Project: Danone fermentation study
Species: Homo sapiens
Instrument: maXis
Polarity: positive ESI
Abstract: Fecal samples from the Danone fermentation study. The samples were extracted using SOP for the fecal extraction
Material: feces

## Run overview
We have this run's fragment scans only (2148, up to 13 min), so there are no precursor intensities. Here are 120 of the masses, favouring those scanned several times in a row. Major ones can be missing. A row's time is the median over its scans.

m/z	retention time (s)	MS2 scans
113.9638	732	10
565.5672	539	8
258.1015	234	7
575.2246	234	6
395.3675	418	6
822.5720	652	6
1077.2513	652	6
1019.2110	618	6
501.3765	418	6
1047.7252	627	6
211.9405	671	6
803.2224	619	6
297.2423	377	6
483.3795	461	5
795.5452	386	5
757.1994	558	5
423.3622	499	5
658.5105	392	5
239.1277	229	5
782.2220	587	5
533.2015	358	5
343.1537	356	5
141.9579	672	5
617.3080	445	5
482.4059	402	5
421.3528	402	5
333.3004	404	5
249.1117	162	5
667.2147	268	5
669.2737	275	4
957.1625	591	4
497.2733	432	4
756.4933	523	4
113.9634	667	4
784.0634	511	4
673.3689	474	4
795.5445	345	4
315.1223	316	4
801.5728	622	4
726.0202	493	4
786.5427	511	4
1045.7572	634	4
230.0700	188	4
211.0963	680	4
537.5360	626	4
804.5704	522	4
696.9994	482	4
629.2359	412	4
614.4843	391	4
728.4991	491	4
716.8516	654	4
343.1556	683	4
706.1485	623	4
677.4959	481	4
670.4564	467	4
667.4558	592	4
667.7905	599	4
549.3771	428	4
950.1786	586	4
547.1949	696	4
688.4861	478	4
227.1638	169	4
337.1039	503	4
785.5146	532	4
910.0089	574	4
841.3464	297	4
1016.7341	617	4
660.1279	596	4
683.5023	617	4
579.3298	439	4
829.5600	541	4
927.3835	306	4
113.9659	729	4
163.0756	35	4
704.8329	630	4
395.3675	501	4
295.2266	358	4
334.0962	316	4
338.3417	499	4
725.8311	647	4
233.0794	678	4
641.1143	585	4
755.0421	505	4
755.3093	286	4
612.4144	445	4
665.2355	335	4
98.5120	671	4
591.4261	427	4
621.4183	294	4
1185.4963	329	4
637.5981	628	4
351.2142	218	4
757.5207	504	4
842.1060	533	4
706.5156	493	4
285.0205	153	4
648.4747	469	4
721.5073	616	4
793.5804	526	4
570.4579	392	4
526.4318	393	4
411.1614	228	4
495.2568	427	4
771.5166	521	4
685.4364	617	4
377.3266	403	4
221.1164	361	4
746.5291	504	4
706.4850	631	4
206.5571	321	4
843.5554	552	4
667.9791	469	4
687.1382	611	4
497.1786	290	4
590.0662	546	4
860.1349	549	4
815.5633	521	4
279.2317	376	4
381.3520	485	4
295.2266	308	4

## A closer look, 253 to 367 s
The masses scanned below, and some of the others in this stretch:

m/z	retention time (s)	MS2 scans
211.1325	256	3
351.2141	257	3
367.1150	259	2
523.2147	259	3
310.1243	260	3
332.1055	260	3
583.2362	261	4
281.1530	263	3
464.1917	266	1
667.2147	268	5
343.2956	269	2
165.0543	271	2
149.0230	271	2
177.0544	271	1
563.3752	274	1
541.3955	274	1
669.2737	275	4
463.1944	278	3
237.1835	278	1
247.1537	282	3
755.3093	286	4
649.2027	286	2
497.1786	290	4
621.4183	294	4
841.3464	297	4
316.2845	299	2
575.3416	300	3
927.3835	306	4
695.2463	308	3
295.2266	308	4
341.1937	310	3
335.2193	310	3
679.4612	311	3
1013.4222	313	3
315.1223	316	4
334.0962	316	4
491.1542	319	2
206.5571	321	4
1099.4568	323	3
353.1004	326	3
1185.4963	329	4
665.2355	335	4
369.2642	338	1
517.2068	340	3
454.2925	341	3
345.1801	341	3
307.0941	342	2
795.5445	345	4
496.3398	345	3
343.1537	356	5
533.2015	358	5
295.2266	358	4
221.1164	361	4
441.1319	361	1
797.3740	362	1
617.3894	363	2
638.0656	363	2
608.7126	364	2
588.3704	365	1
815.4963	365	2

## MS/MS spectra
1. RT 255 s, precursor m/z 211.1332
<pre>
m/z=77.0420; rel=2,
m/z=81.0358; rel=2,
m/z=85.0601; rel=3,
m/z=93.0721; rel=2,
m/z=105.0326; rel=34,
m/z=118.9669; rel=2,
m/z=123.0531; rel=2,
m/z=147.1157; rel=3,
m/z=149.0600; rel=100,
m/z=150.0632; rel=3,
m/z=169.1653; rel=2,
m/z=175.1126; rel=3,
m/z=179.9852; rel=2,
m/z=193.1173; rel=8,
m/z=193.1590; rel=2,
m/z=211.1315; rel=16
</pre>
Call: Likely formula C12H18O3 ([M+H]+, ion C12H19O3+). A better scan would help confirm this.
Peak assignments:
  m/z 105.0326 C7H5O+
  m/z 149.0600 C9H9O2+
  m/z 211.1315 precursor

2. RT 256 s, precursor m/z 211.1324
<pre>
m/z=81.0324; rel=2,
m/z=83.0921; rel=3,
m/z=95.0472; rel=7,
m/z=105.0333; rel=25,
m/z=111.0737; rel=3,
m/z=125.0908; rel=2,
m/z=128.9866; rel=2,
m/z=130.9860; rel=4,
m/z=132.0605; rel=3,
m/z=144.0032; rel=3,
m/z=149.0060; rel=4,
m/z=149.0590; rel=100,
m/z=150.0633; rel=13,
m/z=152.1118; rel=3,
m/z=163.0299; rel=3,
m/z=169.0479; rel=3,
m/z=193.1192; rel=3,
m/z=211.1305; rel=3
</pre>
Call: Likely formula C12H18O3 ([M+H]+, ion C12H19O3+). A better scan would help confirm this.
Peak assignments:
  m/z 105.0333 C7H5O+
  m/z 149.0590 C9H9O2+
  m/z 211.1305 precursor

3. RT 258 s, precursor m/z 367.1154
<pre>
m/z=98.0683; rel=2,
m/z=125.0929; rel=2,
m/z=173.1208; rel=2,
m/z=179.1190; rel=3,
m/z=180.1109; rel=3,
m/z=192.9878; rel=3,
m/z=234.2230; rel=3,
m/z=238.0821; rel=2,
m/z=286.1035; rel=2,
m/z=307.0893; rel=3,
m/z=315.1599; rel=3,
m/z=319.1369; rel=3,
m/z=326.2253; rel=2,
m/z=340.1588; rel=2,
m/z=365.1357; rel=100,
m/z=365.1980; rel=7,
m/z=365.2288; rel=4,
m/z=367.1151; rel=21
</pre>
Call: Tentative composition C19H20NaO6+. A better scan would help confirm this. Much of the strong signal is not assigned to this ion.

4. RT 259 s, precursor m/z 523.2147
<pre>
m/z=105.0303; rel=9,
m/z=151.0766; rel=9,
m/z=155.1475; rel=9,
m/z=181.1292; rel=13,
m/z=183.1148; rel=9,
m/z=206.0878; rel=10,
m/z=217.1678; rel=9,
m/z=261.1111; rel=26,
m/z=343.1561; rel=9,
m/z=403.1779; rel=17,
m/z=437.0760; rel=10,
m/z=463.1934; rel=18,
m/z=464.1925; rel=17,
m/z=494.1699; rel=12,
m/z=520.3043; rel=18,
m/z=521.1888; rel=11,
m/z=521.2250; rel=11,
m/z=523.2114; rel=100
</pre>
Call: Tentative composition C24H36NaO11+. A better scan would help confirm this.

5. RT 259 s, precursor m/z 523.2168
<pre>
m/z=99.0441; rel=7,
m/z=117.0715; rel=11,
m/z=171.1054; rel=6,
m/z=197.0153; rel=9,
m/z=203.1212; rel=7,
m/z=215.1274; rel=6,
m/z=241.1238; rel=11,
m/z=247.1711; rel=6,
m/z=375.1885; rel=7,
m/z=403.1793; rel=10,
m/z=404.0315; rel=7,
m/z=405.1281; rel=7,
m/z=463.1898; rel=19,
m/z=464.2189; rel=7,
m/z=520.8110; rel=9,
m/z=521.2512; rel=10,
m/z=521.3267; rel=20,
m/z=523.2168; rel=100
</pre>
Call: Tentative composition C24H36NaO11+. A better scan would help confirm this.

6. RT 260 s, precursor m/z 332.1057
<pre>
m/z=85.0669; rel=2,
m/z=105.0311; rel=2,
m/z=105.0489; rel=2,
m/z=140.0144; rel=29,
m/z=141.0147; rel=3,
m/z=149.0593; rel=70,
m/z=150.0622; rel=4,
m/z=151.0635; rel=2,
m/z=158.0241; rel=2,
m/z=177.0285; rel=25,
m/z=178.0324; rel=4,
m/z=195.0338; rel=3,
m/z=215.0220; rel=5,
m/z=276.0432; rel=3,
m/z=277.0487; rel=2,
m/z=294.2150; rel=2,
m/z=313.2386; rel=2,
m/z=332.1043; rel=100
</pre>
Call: Tentative composition C18H19ClNO3+. A better scan would help confirm this.
Peak assignments:
  m/z 149.0593 C9H9O2+
  m/z 276.0432 C14H11ClNO3+ (loss of C4H8)
  m/z 332.1043 precursor

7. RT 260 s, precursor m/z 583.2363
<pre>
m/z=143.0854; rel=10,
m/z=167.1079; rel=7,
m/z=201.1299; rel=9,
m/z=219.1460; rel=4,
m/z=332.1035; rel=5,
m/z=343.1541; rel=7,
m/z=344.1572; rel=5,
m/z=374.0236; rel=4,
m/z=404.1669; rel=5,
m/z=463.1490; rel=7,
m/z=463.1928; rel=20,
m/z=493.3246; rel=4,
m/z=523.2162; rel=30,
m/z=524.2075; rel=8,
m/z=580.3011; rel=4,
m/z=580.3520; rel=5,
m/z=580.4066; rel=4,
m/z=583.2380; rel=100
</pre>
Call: Tentative composition C26H40NaO13+. A better scan would help confirm this.

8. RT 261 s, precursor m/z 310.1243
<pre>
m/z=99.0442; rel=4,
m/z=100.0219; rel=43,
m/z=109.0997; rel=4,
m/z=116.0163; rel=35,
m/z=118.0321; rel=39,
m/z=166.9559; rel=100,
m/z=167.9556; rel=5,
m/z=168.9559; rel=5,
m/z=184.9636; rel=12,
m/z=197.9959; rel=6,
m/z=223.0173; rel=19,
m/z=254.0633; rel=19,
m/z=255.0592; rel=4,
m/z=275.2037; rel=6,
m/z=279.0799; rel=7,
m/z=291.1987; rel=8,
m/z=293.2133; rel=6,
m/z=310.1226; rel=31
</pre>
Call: Likely formula C12H24NO4PS ([M+H]+, ion C12H25NO4PS+).
Peak assignments:
  m/z 100.0219 C4H6NS+
  m/z 116.0163 C4H6NOS+
  m/z 118.0321 C4H8NOS+
  m/z 166.9559 C3H4O4PS+
  m/z 223.0173 C7H12O4PS+ (loss of C5H13N)
  m/z 279.0799 C11H20O4PS+ (loss of CH5N)
  m/z 310.1226 precursor

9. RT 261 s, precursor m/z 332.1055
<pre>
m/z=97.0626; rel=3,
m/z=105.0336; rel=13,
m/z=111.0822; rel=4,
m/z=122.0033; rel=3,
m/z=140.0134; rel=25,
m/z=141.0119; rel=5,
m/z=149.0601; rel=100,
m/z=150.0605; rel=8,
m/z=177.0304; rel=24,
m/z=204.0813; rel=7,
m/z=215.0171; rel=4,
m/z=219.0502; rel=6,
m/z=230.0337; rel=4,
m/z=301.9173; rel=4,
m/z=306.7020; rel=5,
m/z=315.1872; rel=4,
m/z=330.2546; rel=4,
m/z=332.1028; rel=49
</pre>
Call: Appears at about the same time as scan 8, and the two masses fit one molecule, C12H24NO4PS, as [M+H]+ there and [M+Na]+ here. From this scan alone: Likely formula C18H18ClNO3 ([M+H]+, ion C18H19ClNO3+). A better scan would help confirm this.
Peak assignments:
  m/z 105.0336 C7H5O+
  m/z 149.0601 C9H9O2+
  m/z 177.0304 C7H10ClO3+
  m/z 204.0813 C15H10N+
  m/z 332.1028 precursor

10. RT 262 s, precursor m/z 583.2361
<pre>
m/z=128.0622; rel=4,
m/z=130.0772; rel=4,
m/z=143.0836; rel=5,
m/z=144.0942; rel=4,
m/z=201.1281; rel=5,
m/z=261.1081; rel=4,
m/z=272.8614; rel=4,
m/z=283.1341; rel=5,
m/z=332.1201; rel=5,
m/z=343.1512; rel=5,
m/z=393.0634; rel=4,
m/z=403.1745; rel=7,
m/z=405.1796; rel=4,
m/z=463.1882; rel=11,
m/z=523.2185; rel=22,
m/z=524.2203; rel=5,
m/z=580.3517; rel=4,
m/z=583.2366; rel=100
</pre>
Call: Tentative composition C26H40NaO13+. A better scan would help confirm this.
Peak assignments:
  m/z 128.0622 C10H8+•
  m/z 130.0772 C10H10+•
  m/z 201.1281 C14H17O+
  m/z 261.1081 C13H18NaO4+
  m/z 283.1341 C18H19O3+
  m/z 343.1512 C18H24NaO5+
  m/z 393.0634 C12H18NaO13+
  m/z 403.1745 C20H28NaO7+
  m/z 523.2185 C26H35O11+
  m/z 583.2366 precursor

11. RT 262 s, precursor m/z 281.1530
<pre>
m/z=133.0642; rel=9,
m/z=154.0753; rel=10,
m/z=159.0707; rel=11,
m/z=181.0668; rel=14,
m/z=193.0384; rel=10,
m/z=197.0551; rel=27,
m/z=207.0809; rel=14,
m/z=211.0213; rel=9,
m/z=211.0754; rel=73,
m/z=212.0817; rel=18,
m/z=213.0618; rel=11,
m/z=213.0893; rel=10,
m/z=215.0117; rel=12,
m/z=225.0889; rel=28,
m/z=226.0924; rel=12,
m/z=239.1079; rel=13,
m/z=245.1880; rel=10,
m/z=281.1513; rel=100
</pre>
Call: Neutral losses: C5H8 to 213.0893.

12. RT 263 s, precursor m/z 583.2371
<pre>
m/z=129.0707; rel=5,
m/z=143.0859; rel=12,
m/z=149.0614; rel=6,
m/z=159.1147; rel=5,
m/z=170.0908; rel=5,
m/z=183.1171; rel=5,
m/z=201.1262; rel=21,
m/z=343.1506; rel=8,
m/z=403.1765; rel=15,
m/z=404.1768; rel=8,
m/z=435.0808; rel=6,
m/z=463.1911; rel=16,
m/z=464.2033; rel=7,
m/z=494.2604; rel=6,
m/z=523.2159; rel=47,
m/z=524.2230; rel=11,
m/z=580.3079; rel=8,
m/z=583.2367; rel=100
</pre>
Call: Ion formula C26H40NaO13+; adduct and structure open. A better scan would help confirm this.
Peak assignments:
  m/z 143.0859 C11H11+
  m/z 183.1171 C14H15+
  m/z 201.1262 C14H17O+
  m/z 343.1506 C18H24NaO5+
  m/z 463.1911 C22H32NaO9+
  m/z 583.2367 precursor

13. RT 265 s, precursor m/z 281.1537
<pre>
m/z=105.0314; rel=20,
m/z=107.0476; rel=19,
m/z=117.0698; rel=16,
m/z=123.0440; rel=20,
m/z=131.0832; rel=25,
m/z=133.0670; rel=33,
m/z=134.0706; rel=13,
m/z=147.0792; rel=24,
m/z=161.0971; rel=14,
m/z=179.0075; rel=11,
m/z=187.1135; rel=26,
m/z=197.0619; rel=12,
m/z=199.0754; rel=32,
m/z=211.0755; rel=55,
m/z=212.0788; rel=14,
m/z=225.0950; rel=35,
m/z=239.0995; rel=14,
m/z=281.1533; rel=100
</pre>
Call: Tentative composition C19H21O2+.

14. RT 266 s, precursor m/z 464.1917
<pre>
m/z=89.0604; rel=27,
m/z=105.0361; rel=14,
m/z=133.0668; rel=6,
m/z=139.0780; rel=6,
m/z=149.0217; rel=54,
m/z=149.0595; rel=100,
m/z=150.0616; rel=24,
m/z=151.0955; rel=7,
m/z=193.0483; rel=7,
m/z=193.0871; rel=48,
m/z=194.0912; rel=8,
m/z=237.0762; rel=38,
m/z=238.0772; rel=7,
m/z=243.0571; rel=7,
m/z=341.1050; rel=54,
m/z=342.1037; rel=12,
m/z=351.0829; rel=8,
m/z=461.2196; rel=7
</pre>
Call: Ion formula C23H30NO9+; adduct and structure open. A better scan would help confirm this.

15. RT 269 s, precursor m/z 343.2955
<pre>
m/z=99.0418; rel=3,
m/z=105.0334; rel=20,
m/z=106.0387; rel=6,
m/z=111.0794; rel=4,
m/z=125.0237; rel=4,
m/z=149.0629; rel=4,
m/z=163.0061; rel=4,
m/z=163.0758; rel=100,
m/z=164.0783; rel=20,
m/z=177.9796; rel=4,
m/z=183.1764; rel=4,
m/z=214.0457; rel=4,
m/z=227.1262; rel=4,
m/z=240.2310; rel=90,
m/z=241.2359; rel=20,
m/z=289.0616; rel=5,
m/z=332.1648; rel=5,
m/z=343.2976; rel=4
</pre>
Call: Tentative composition C19H39N2O3+. A better scan would help confirm this.
Peak assignments:
  m/z 105.0334 C7H5O+
  m/z 163.0758 C10H11O2+
  m/z 240.2310 C15H30NO+
  m/z 343.2976 precursor

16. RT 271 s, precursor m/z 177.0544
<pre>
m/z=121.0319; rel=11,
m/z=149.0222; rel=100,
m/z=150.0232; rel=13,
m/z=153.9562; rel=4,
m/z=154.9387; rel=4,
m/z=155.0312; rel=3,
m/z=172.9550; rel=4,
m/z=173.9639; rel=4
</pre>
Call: Ion formula C10H9O3+; adduct and structure open. A better scan would help confirm this.
Chance of each structure for C10H10O4 [M+H-H2O]+:
  Monoethyl phthalate, CCOC(=O)c1ccccc1C(=O)O: 0.32
  other: 0.68
Peak assignments:
  m/z 149.0222 C8H5O3+ (loss of C2H4)

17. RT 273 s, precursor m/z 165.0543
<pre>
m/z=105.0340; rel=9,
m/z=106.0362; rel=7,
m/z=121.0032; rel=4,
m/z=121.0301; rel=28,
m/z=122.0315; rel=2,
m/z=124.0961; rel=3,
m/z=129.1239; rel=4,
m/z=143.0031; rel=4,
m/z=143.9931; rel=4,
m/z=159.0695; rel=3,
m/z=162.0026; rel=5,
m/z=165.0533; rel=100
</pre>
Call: Ion formula C9H9O3+; adduct and structure open. A better scan would help confirm this.

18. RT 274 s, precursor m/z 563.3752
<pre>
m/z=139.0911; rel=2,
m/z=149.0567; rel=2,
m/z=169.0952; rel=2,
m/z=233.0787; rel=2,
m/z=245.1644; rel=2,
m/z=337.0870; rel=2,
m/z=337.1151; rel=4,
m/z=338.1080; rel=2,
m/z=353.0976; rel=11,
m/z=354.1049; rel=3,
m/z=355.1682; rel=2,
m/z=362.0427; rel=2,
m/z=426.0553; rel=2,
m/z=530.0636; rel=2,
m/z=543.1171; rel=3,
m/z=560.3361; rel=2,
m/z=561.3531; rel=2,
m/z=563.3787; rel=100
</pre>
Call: Tentative composition C27H56NaO10+. This ion alone may not settle the call.

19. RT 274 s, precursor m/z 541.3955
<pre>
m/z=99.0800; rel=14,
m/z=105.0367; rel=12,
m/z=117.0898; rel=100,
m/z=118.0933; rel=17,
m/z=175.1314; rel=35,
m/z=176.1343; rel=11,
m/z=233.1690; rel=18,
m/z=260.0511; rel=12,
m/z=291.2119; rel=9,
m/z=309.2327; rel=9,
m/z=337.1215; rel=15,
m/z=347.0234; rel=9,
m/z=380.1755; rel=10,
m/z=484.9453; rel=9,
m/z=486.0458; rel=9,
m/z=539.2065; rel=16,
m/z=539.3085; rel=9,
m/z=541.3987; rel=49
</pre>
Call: Ion formula C27H57O10+; adduct and structure open.

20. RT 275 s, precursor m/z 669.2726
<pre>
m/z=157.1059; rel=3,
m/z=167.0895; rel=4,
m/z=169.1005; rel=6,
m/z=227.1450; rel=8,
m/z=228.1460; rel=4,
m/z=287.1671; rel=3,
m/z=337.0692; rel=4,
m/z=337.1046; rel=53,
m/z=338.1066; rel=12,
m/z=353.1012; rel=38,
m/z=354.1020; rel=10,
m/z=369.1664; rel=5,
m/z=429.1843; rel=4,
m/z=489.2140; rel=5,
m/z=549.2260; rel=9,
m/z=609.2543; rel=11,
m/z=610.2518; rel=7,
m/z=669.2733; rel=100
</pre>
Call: Tentative composition C30H46NaO15+. A better scan would help confirm this.
Peak assignments:
  m/z 169.1005 C13H13+
  m/z 353.1012 C20H17O6+
  m/z 369.1664 C20H26NaO5+
  m/z 669.2733 precursor

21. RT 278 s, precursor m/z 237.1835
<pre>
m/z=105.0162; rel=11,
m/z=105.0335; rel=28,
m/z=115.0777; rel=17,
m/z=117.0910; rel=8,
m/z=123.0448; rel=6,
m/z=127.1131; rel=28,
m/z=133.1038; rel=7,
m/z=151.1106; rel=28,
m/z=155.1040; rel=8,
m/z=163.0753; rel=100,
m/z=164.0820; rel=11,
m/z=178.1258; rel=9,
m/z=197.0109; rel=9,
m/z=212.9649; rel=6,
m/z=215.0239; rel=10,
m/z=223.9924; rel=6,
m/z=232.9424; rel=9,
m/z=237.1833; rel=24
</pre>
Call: Ion formula C15H25O2+; adduct and structure open. A better scan would help confirm this. Much of the strong signal is not assigned to this ion.

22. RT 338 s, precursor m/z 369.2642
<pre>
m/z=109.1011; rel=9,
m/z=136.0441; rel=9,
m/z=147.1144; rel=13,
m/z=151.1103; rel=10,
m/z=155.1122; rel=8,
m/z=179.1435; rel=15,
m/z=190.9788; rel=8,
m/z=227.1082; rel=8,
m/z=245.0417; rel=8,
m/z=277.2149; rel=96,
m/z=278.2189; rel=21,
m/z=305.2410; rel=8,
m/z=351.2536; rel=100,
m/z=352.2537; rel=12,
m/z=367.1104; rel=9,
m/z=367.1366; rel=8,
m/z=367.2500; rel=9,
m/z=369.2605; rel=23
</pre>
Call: Likely formula C21H36O5 ([M+H]+, ion C21H37O5+).
Peak assignments:
  m/z 109.1011 C8H13+
  m/z 179.1435 C12H19O+
  m/z 277.2149 C18H29O2+ (loss of C3H8O3)
  m/z 351.2536 C21H35O4+ (loss of H2O)
  m/z 369.2605 precursor

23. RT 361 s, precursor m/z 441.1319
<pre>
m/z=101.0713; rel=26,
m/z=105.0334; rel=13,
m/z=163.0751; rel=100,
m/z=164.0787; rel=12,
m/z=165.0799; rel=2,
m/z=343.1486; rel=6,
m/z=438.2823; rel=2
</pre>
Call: Formula candidates: C19H25N2O8S+, score 0.29. Small ions: 101.0713 C4H9N2O+.

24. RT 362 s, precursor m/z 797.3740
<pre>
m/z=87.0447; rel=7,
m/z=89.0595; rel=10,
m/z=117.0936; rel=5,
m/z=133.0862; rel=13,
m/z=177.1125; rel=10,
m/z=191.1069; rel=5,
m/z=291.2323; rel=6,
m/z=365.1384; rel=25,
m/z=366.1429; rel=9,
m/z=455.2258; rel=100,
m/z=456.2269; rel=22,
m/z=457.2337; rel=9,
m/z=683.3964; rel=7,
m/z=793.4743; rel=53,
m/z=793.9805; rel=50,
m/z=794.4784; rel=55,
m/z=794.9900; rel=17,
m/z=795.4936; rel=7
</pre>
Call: Small ions: 133.0862 C6H13O3+, 89.0595 C4H9O2+, 87.0447 C4H7O2+.

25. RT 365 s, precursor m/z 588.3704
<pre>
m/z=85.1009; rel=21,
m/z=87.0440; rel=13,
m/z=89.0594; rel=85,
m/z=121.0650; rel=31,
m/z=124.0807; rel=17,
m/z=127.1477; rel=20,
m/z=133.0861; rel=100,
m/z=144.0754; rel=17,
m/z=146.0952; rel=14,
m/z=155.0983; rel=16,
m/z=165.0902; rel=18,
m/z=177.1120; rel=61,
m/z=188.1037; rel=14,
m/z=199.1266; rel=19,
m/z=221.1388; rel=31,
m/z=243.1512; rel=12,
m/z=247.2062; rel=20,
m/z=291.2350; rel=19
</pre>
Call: Small ions: 133.0861 C6H13O3+, 127.1477 C9H19+, 121.0650 C8H9O+, 89.0594 C4H9O2+, 87.0440 C4H7O2+, 85.1009 C6H13+. Commonly read as 133.0861 (polyethylene glycol unit), 89.0594 (polyethylene glycol unit), though other structures fit.

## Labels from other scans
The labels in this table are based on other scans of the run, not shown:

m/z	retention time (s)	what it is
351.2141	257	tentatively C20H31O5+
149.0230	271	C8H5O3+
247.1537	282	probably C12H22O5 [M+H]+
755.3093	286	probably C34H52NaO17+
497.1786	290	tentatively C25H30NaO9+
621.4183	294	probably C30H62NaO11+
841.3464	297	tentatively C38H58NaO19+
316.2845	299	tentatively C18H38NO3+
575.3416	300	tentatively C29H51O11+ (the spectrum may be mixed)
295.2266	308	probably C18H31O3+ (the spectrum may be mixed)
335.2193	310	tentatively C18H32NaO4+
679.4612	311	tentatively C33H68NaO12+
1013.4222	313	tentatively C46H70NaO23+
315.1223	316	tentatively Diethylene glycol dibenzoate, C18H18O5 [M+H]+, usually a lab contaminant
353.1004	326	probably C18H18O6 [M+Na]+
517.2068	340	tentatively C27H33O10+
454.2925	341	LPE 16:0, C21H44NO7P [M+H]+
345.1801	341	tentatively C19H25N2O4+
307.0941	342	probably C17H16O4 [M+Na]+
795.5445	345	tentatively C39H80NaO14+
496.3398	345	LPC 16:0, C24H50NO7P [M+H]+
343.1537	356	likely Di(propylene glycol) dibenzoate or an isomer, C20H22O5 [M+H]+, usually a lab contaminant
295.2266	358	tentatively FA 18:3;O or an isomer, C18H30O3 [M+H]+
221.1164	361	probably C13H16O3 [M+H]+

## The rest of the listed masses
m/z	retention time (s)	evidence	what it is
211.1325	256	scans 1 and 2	probably C12H18O3 [M+H]+
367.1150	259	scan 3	tentatively C19H20NaO6+ (the spectrum may be mixed)
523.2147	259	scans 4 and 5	tentatively C24H36NaO11+
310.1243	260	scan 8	probably C12H24NO4PS [M+H]+
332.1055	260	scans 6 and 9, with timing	probably C18H18ClNO3 [M+H]+, though it may just be [M+Na]+ of the molecule that gives 310.1243 (C12H24NO4PS)
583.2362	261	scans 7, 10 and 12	tentatively C26H40NaO13+
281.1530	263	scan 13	tentatively C19H21O2+
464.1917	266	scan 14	probably C23H30NO9+
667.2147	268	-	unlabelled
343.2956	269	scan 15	tentatively C19H39N2O3+
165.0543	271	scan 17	probably C9H9O3+
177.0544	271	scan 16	probably C10H9O3+
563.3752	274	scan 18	tentatively C27H56NaO10+
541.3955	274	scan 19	probably C27H57O10+
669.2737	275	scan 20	tentatively C30H46NaO15+
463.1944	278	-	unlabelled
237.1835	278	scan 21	probably C15H25O2+ (the spectrum may be mixed)
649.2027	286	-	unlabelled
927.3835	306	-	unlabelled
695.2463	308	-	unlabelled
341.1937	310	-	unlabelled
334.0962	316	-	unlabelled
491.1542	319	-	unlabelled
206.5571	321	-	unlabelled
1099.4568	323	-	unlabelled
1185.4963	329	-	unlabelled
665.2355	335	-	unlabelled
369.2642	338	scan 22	probably C21H36O5 [M+H]+
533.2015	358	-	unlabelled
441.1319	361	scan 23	unlabelled
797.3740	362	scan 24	unlabelled
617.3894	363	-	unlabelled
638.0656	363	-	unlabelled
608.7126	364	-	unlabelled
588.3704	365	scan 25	unlabelled
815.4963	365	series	likely an ethoxylated polymer, in a series with steps of C2H4O